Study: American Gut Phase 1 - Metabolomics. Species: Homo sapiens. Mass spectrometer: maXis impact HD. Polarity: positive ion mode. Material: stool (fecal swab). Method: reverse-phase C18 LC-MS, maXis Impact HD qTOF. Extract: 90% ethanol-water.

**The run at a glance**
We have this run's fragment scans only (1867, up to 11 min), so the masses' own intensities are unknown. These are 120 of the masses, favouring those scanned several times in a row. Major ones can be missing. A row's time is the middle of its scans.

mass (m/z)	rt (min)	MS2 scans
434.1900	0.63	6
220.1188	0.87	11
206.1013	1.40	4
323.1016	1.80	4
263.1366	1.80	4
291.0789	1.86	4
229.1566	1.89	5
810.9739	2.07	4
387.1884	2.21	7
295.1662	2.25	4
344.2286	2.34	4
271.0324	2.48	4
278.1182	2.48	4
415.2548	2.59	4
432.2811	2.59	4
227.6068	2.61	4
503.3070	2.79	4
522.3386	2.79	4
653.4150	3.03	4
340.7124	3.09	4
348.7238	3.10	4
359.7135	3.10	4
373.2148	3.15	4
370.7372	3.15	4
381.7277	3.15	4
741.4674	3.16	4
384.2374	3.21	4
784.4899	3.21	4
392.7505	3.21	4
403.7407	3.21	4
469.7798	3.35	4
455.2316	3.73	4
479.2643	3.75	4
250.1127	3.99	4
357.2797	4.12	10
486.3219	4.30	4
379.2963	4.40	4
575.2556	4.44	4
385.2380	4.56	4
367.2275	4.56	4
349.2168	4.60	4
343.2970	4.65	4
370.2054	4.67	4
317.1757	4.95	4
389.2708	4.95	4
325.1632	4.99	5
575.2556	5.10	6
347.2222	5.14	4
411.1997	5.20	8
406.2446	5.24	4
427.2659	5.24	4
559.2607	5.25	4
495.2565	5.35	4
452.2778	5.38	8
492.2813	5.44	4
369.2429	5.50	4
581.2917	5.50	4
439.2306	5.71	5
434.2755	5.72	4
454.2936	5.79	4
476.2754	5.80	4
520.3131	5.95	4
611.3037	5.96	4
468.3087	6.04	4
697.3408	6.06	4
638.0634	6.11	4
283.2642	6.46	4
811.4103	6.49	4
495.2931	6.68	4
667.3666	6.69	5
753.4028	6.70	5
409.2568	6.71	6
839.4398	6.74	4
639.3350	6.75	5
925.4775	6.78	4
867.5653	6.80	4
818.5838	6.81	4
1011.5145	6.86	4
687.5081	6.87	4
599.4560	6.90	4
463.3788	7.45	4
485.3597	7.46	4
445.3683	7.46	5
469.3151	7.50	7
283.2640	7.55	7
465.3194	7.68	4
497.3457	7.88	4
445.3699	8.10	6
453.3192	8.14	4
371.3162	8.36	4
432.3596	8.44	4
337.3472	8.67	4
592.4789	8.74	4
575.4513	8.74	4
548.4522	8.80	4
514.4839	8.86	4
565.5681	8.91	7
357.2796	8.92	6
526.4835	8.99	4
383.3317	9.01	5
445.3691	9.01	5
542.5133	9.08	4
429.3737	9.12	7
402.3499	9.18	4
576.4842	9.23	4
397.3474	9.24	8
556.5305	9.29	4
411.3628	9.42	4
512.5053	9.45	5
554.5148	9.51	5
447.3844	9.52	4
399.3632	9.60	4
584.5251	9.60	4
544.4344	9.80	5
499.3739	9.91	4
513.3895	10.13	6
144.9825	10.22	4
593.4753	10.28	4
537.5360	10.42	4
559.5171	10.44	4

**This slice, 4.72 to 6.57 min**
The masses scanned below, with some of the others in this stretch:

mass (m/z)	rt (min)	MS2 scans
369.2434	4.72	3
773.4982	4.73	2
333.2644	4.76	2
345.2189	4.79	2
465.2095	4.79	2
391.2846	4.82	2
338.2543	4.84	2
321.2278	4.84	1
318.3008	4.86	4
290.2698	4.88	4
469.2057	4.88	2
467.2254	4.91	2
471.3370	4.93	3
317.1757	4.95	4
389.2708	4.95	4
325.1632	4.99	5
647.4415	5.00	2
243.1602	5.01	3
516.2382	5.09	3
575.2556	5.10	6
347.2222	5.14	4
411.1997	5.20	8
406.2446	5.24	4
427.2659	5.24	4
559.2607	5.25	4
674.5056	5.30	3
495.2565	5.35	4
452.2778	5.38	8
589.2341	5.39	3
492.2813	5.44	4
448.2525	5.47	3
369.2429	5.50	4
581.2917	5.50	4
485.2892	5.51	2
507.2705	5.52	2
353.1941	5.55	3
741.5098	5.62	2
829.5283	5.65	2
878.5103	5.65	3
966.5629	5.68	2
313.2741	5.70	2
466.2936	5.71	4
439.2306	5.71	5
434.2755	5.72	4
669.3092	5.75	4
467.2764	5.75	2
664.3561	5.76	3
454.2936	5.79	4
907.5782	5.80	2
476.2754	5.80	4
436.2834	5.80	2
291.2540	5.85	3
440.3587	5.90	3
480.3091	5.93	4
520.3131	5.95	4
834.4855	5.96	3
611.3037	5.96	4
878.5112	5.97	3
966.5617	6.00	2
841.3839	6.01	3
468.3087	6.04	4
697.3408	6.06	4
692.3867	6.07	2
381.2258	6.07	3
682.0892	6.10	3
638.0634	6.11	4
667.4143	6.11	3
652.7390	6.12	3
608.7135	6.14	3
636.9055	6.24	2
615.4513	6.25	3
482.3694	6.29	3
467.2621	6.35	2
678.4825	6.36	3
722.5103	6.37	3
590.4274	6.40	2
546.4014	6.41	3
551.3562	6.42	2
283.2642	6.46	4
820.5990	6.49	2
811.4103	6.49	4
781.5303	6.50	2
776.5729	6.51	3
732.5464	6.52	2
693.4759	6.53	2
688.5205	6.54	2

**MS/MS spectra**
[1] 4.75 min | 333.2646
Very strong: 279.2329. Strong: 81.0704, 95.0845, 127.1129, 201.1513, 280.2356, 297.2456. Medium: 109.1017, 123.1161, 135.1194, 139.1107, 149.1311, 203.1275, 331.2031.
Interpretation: Likely formula C18H36O5 ([M+H]+, ion C18H37O5+). A better scan would help confirm this. Confidence 0.72.
Assigned peaks:
  81.0704: C6H9+
  95.0845: C7H11+
  109.1017: C8H13+
  123.1161: C9H15+
  139.1107: C9H15O+
  203.1275: C10H19O4+
  279.2329: C18H31O2+

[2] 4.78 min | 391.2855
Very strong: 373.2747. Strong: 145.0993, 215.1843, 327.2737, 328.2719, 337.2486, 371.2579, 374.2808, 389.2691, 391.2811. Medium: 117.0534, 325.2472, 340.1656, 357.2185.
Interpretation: Composition C24H39O4+; not identified further.

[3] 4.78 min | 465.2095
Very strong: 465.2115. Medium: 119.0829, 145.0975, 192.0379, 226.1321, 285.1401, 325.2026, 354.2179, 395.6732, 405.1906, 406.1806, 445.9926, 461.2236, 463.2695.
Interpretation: Best ion formula, uncertain: C22H34NaO9+. A better scan would help confirm this.

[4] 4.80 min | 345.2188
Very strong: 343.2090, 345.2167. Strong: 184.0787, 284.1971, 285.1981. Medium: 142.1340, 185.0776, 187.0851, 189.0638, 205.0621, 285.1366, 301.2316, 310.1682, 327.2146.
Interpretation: Best ion formula, uncertain: C20H29N2O3+. A better scan would help confirm this.

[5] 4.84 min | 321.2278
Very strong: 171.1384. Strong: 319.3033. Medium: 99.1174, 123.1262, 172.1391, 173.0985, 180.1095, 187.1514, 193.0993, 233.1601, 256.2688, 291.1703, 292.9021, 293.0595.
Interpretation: Likely 2-[2-[2-(2-hydroxyethoxy)ethoxy]ethoxy]ethyl octanoate, CCCCCCCC(=O)OCCOCCOCCOCCO (C16H32O6, [M+H]+). A better scan would help confirm this. Confidence 0.74.
Assigned peaks:
  99.1174: C7H15+ (piece *CCCCCCC)
  171.1384: C10H19O2+ (piece *CCOC(=O)CCCCCCC)
Structure candidates for C16H32O6 [M+H]+, most likely first:
  74% 2-[2-[2-(2-hydroxyethoxy)ethoxy]ethoxy]ethyl octanoate, CCCCCCCC(=O)OCCOCCOCCOCCO
  26% other

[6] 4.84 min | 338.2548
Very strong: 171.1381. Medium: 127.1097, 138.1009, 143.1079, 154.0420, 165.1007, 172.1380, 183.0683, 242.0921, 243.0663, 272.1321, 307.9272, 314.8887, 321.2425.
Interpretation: Elutes with scan 5, and the two masses fit one molecule, C16H32O6, as [M+H]+ there and [M+NH4]+ here. So this ion is probably C16H36NO6+.
Assigned peaks:
  171.1381: C10H19O2+

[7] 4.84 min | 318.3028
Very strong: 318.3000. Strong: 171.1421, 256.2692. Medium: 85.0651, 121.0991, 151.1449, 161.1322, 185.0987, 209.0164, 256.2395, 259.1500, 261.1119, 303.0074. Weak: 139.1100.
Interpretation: Small ions: 85.0651 C5H9O+. Formula: undetermined. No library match.

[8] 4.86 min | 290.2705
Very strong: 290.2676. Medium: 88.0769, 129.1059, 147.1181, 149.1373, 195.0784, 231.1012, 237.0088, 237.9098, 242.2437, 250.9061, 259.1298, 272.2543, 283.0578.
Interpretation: Best ion formula, uncertain: C16H36NO3+. A better scan would help confirm this.

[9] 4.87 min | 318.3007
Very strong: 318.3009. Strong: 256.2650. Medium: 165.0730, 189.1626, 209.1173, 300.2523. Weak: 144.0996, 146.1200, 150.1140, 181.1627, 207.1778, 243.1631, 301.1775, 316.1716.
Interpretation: Best ion formula, uncertain: C18H40NO3+.

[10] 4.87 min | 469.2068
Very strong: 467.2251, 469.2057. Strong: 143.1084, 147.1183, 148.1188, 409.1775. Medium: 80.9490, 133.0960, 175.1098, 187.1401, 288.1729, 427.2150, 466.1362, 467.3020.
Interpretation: Best ion formula, uncertain: C21H34NaO10+. A better scan would help confirm this. Much of the strong signal is not assigned to this ion.

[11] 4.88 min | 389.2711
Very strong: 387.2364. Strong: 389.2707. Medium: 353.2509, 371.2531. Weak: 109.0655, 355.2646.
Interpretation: Best ion formula, uncertain: C24H37O4+. A better scan would help confirm this. Much of the strong signal is not assigned to this ion.

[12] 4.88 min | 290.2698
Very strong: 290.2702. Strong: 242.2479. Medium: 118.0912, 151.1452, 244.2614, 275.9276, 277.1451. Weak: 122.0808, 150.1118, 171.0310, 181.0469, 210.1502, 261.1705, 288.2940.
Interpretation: Best ion formula, uncertain: C16H36NO3+. A better scan would help confirm this.

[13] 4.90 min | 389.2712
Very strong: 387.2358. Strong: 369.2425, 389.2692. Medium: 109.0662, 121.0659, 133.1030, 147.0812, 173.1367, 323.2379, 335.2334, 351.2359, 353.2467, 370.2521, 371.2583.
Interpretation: Best ion formula, uncertain: C24H37O4+. A better scan would help confirm this.

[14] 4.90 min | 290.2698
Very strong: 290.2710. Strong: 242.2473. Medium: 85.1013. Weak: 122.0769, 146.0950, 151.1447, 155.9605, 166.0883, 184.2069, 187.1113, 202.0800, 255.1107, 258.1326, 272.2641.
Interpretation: Small ions: 85.1013 C6H13+. Candidate ion formulas, none certain: C16H36NO3+ 0.09. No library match.

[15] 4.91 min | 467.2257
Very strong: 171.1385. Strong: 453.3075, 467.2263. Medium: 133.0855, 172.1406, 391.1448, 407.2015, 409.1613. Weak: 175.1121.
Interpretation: Best ion formula, uncertain: C22H36NaO9+. A better scan would help confirm this. Confidence 0.79.
Assigned peaks:
  171.1385: C10H19O2+
  407.2015: C20H32NaO7+
  467.2263: C22H36NaO9+ (precursor)

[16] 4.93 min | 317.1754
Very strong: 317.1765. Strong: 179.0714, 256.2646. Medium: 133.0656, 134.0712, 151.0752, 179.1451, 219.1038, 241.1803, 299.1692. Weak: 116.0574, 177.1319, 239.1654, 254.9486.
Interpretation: Formula: undetermined. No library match.

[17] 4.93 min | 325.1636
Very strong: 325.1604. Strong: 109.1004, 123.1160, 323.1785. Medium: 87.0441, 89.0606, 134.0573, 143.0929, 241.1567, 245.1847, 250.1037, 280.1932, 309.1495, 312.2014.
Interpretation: Best ion formula, uncertain: C15H26NaO6+. A better scan would help confirm this.

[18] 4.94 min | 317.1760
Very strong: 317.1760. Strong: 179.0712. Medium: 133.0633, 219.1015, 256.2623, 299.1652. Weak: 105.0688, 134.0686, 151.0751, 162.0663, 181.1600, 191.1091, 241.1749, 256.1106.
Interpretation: Best ion formula, uncertain: C19H25O4+. A better scan would help confirm this.

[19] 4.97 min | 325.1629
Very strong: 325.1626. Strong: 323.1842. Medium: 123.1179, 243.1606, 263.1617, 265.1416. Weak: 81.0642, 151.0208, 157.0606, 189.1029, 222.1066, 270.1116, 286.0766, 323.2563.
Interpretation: Best ion formula, uncertain: C15H26NaO6+. A better scan would help confirm this.

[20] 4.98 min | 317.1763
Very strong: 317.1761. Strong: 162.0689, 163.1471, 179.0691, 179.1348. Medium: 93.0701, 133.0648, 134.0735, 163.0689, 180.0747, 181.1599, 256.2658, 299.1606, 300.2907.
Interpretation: Best ion formula, uncertain: C19H25O4+. A better scan would help confirm this.

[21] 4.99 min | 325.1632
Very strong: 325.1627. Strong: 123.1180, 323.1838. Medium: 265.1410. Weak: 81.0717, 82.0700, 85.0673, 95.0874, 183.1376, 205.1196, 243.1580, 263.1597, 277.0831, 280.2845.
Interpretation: Best ion formula, uncertain: C15H26NaO6+. A better scan would help confirm this.

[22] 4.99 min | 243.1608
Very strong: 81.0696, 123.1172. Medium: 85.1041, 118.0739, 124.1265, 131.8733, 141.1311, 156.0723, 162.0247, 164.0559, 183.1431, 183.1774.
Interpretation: Small ions: 123.1172 C9H15+, 81.0696 C6H9+. Candidate ion formulas, none certain: C14H19N4+ 0.26. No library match.

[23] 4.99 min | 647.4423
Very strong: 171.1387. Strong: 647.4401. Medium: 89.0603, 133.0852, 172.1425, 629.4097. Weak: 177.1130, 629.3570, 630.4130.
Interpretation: Small ions: 171.1387 C10H19O2+, 89.0603 C4H9O2+. Formula: undetermined. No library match.

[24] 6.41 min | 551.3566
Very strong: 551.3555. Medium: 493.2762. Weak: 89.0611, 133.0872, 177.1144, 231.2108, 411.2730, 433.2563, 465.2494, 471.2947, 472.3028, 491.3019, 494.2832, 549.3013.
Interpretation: Best ion formula, uncertain: C31H51O8+. A better scan would help confirm this.

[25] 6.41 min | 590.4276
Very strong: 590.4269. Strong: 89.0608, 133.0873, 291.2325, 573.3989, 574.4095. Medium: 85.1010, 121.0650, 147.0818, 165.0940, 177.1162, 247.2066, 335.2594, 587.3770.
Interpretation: [M+NH4]+ of C31H56O9; best candidate, uncertain: CCCCCCCCCc1ccc(OCCOCCOCCOCCOCCOCCOCCOCCO)cc1. A better scan would help confirm this. Confidence 0.66.
Assigned peaks:
  85.1010: C6H13+
  121.0650: C8H9O+
  247.2066: C17H27O+
  291.2325: C19H31O2+
  573.3989: C31H57O9+
  590.4269: C31H60NO9+ (precursor)
Structure candidates for C31H56O9 [M+NH4]+, most likely first:
  66% CCCCCCCCCc1ccc(OCCOCCOCCOCCOCCOCCOCCOCCO)cc1
  34% other

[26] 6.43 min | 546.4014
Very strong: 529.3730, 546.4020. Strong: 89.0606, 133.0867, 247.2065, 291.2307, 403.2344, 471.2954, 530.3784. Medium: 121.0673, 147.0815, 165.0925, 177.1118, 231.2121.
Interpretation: Likely formula C29H52O8 ([M+NH4]+, ion C29H56NO8+). Confidence 0.87.
Assigned peaks:
  247.2065: C17H27O+
  291.2307: C19H31O2+
  403.2344: C20H35O8+
  529.3730: C29H53O8+
  546.4020: C29H56NO8+ (precursor)
Structure candidates for C29H52O8 [M+NH4]+, most likely first:
  21% CCCCCCC(C)(C)c1ccc(OCCOCCOCCOCCOCCOCCOCCO)cc1
  12% CCCCCCCCCc1ccc(OCCOCCOCCOCCOCCOCCOCCO)cc1
  67% other

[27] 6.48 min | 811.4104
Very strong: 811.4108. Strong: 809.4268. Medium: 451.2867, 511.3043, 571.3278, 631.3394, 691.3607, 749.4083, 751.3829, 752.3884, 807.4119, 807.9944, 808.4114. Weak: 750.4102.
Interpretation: Best ion formula, uncertain: C39H64NaO16+.

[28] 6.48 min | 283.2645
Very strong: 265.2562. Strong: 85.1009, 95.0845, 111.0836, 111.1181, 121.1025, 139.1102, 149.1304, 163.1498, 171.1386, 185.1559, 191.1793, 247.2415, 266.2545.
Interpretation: Composition C18H35O2+; not identified further.

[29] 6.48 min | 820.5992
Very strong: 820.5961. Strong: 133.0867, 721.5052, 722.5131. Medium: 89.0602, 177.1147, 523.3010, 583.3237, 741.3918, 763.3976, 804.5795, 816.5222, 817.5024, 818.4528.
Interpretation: Best ion formula, uncertain: C40H86NO15+.

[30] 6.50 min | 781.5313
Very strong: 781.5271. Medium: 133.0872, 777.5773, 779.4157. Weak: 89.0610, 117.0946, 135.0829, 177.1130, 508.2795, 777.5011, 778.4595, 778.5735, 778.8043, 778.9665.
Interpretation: Best ion formula, uncertain: C38H78NaO14+. Another ion of the same compound would help confirm this.

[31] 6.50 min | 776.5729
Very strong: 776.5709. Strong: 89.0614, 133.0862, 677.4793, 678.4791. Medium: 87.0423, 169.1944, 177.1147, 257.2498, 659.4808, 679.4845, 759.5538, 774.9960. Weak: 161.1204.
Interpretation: Best ion formula, uncertain: C38H82NO14+. Confidence 0.75.
Assigned peaks:
  161.1204: C11H15N+•
  169.1944: C12H25+
  177.1147: C11H15NO+•
  677.4793: C36H69O11+
  678.4791: C35H68NO11+
  776.5709: C38H82NO14+ (precursor)

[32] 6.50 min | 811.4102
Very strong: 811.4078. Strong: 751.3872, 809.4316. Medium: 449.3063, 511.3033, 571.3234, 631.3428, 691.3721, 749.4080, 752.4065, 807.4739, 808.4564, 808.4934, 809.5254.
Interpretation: Best ion formula, uncertain: C41H63O16+. A better scan would help confirm this.

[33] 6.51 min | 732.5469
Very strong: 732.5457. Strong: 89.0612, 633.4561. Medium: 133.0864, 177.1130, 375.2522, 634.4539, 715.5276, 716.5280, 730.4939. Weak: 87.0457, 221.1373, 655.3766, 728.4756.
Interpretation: Best ion formula, uncertain: C36H78NO13+. A better scan would help confirm this.

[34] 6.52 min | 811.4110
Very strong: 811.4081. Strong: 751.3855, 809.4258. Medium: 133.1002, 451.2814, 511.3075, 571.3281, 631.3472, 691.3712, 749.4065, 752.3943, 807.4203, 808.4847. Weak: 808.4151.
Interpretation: Best ion formula, uncertain: C41H63O16+. A better scan would help confirm this. Confidence 0.72.
Assigned peaks:
  451.2814: C29H39O4+
  631.3472: C35H51O10+
  691.3712: C37H55O12+
  749.4065: C40H61O13+
  751.3855: C39H59O14+
  752.3943: C39H60O14+•
  811.4081: C41H63O16+ (precursor)
Structure candidates for C41H62O16 [M+H]+, most likely first:
  6% CCOCC1C2(C)CCC3C(C)(C(OC(C)=O)C(OC(C)=O)C4(C)C3(O)CC(C)C3OC34C(=O)OC)C2C(OC(C)=O)C(OC(C)=O)C1(COC)C(C)OC(C)=O
  6% CCOCC1(C(C)OC(C)=O)C(OC(C)=O)C(OC(C)=O)C2C(C)(CCC3C2(C)C(OC(C)=O)C(OC(C)=O)C2(C)C3(O)CC(C)C3OC32C(=O)OC)C1COC
  88% other

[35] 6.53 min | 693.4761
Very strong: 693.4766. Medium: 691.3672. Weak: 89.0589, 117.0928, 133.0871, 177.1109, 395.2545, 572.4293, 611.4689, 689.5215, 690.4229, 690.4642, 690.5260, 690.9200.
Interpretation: Composition C34H70NaO12+; not identified further. Another ion of the same compound would help confirm this.

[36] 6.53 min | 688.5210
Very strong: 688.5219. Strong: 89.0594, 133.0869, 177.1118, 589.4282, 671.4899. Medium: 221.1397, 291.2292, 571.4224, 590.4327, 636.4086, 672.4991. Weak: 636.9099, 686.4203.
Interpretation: Likely formula C34H70O12 ([M+NH4]+, ion C34H74NO12+). Confidence 0.75.
Assigned peaks:
  89.0594: C4H9O2+
  177.1118: C8H17O4+
  221.1397: C13H19NO2+•
  571.4224: C32H59O8+
  589.4282: C32H61O9+
  671.4899: C34H71O12+
  688.5219: C34H74NO12+ (precursor)
Structure candidates for C34H70O12 [M+NH4]+, most likely first:
  19% CCCCCCCCCCCCOCCOCCOCCOCCOCCOCCOCCOCCOCCOCCOCCO
  81% other

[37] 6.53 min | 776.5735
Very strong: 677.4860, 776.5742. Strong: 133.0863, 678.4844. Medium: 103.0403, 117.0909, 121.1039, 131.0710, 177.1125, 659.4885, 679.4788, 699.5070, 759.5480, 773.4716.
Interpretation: Best ion formula, uncertain: C38H82NO14+. A better scan would help confirm this. Confidence 0.73.
Assigned peaks:
  117.0909: C6H13O2+
  131.0710: C6H11O3+
  177.1125: C8H17O4+
  677.4860: C36H69O11+
  759.5480: C38H79O14+
  776.5742: C38H82NO14+ (precursor)
Structure candidates for C38H78O14 [M+NH4]+, most likely first:
  19% CCCCCCCCCCCCOCCOCCOCCOCCOCCOCCOCCOCCOCCOCCOCCOCCOCCO
  81% other

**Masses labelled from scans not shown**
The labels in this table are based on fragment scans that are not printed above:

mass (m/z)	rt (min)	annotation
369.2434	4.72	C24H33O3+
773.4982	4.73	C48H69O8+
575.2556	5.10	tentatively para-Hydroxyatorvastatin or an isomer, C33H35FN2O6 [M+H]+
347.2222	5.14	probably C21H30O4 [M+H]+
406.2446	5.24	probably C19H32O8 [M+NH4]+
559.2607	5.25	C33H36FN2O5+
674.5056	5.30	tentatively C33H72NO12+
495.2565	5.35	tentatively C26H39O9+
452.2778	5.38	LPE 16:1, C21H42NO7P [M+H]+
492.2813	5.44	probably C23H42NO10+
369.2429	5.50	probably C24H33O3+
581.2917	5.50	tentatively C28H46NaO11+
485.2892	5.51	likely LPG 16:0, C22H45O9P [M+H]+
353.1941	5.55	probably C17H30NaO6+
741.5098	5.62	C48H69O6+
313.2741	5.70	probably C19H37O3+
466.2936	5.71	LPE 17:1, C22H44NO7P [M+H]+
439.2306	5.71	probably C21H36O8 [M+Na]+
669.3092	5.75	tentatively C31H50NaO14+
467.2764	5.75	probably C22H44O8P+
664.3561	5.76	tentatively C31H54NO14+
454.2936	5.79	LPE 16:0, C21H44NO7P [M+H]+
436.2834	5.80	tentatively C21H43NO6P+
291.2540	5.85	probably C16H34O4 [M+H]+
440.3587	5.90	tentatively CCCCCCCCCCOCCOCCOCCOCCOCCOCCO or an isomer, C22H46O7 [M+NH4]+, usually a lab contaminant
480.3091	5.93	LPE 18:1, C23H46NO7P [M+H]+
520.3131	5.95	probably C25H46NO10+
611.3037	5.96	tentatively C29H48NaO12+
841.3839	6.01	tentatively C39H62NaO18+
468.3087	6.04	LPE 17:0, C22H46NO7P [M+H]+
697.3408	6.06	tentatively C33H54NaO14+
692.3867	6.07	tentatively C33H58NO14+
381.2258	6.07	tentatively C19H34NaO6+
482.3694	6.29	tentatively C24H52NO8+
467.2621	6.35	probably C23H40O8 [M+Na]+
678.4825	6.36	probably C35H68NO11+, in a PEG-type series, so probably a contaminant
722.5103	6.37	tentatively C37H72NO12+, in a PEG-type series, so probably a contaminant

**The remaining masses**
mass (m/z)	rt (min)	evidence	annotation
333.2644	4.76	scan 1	probably C18H36O5 [M+H]+
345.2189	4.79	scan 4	tentatively C20H29N2O3+
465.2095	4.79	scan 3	tentatively C22H34NaO9+
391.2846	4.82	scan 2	probably C24H39O4+
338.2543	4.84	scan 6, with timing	probably [M+NH4]+ of the molecule that gives 321.2278 (C16H32O6), usually a lab contaminant
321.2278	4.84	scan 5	likely 2-[2-[2-(2-hydroxyethoxy)ethoxy]ethoxy]ethyl octanoate, C16H32O6 [M+H]+, usually a lab contaminant
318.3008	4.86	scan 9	tentatively C18H40NO3+
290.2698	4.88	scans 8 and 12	tentatively C16H36NO3+
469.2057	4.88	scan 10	tentatively C21H34NaO10+ (the spectrum may be mixed)
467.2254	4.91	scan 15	tentatively C22H36NaO9+
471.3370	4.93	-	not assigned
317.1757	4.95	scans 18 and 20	tentatively C19H25O4+
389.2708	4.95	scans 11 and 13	tentatively C24H37O4+ (the spectrum may be mixed)
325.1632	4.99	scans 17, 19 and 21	tentatively C15H26NaO6+
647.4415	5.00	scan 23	not assigned
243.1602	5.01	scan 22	not assigned
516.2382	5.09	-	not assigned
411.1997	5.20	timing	probably [M+Na]+ of the molecule that gives 406.2446 (C19H32O8)
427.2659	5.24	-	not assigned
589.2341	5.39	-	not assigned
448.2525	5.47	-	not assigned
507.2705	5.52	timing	probably [M+Na]+ of the molecule that gives 485.2892 (likely LPG 16:0)
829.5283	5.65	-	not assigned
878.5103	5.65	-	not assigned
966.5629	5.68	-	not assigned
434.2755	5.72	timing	probably [M+NH4]+ of the molecule that gives 439.2306 (C21H36O8)
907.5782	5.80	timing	probably [2M+H]+ of the molecule that gives 454.2936 (LPE 16:0)
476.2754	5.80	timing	probably [M+Na]+ of the molecule that gives 454.2936 (LPE 16:0)
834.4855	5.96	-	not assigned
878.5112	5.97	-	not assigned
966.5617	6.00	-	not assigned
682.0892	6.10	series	probably an ethoxylated polymer, in a series with steps of C2H4O
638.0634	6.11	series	probably an ethoxylated polymer, in a series with steps of C2H4O
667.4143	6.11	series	probably an ethoxylated polymer, in a series with steps of C2H4O
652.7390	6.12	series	probably an ethoxylated polymer, in a series with steps of C2H4O
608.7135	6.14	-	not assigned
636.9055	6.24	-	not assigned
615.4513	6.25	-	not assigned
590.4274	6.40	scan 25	tentatively CCCCCCCCCc1ccc(OCCOCCOCCOCCOCCOCCOCCOCCO)cc1, C31H56O9 [M+NH4]+, usually a lab contaminant
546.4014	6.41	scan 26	probably C29H52O8 [M+NH4]+, in a PEG-type series, so probably a contaminant
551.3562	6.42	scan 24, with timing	tentatively C31H51O8+, though it may just be [M+Na]+ of the molecule that gives 546.4014 (C29H52O8)
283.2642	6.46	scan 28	probably C18H35O2+
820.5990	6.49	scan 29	tentatively C40H86NO15+
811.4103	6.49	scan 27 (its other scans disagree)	tentatively C39H64NaO16+
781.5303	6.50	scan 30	tentatively C38H78NaO14+
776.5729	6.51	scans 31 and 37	tentatively C38H82NO14+
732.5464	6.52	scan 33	tentatively C36H78NO13+
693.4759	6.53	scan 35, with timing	probably [M+Na]+ of the molecule that gives 688.5205 (C34H70O12)
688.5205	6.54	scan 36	probably C34H70O12 [M+NH4]+

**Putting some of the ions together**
- At 4.84 min, 2 masses probably come from one molecule, likely 2-[2-[2-(2-hydroxyethoxy)ethoxy]ethoxy]ethyl octanoate (C16H32O6), usually a lab contaminant: 321.2278 [M+H]+ and 338.2543 [M+NH4]+.
- At 5.24 min, 2 masses probably come from one molecule, C19H32O8: 406.2446 [M+NH4]+ and 411.1997 [M+Na]+.
- At 5.51 min, 2 masses probably come from one molecule, likely LPG 16:0 (C22H45O9P): 485.2892 [M+H]+ and 507.2705 [M+Na]+.
- At 5.71 min, 2 masses probably come from one molecule, C21H36O8: 439.2306 [M+Na]+ and 434.2755 [M+NH4]+.
- At 5.79 min, 3 masses probably come from one molecule, LPE 16:0 (C21H44NO7P): 454.2936 [M+H]+, 476.2754 [M+Na]+ and 907.5782 [2M+H]+.
- At 6.54 min, 2 masses probably come from one molecule, C34H70O12: 688.5205 [M+NH4]+ and 693.4759 [M+Na]+.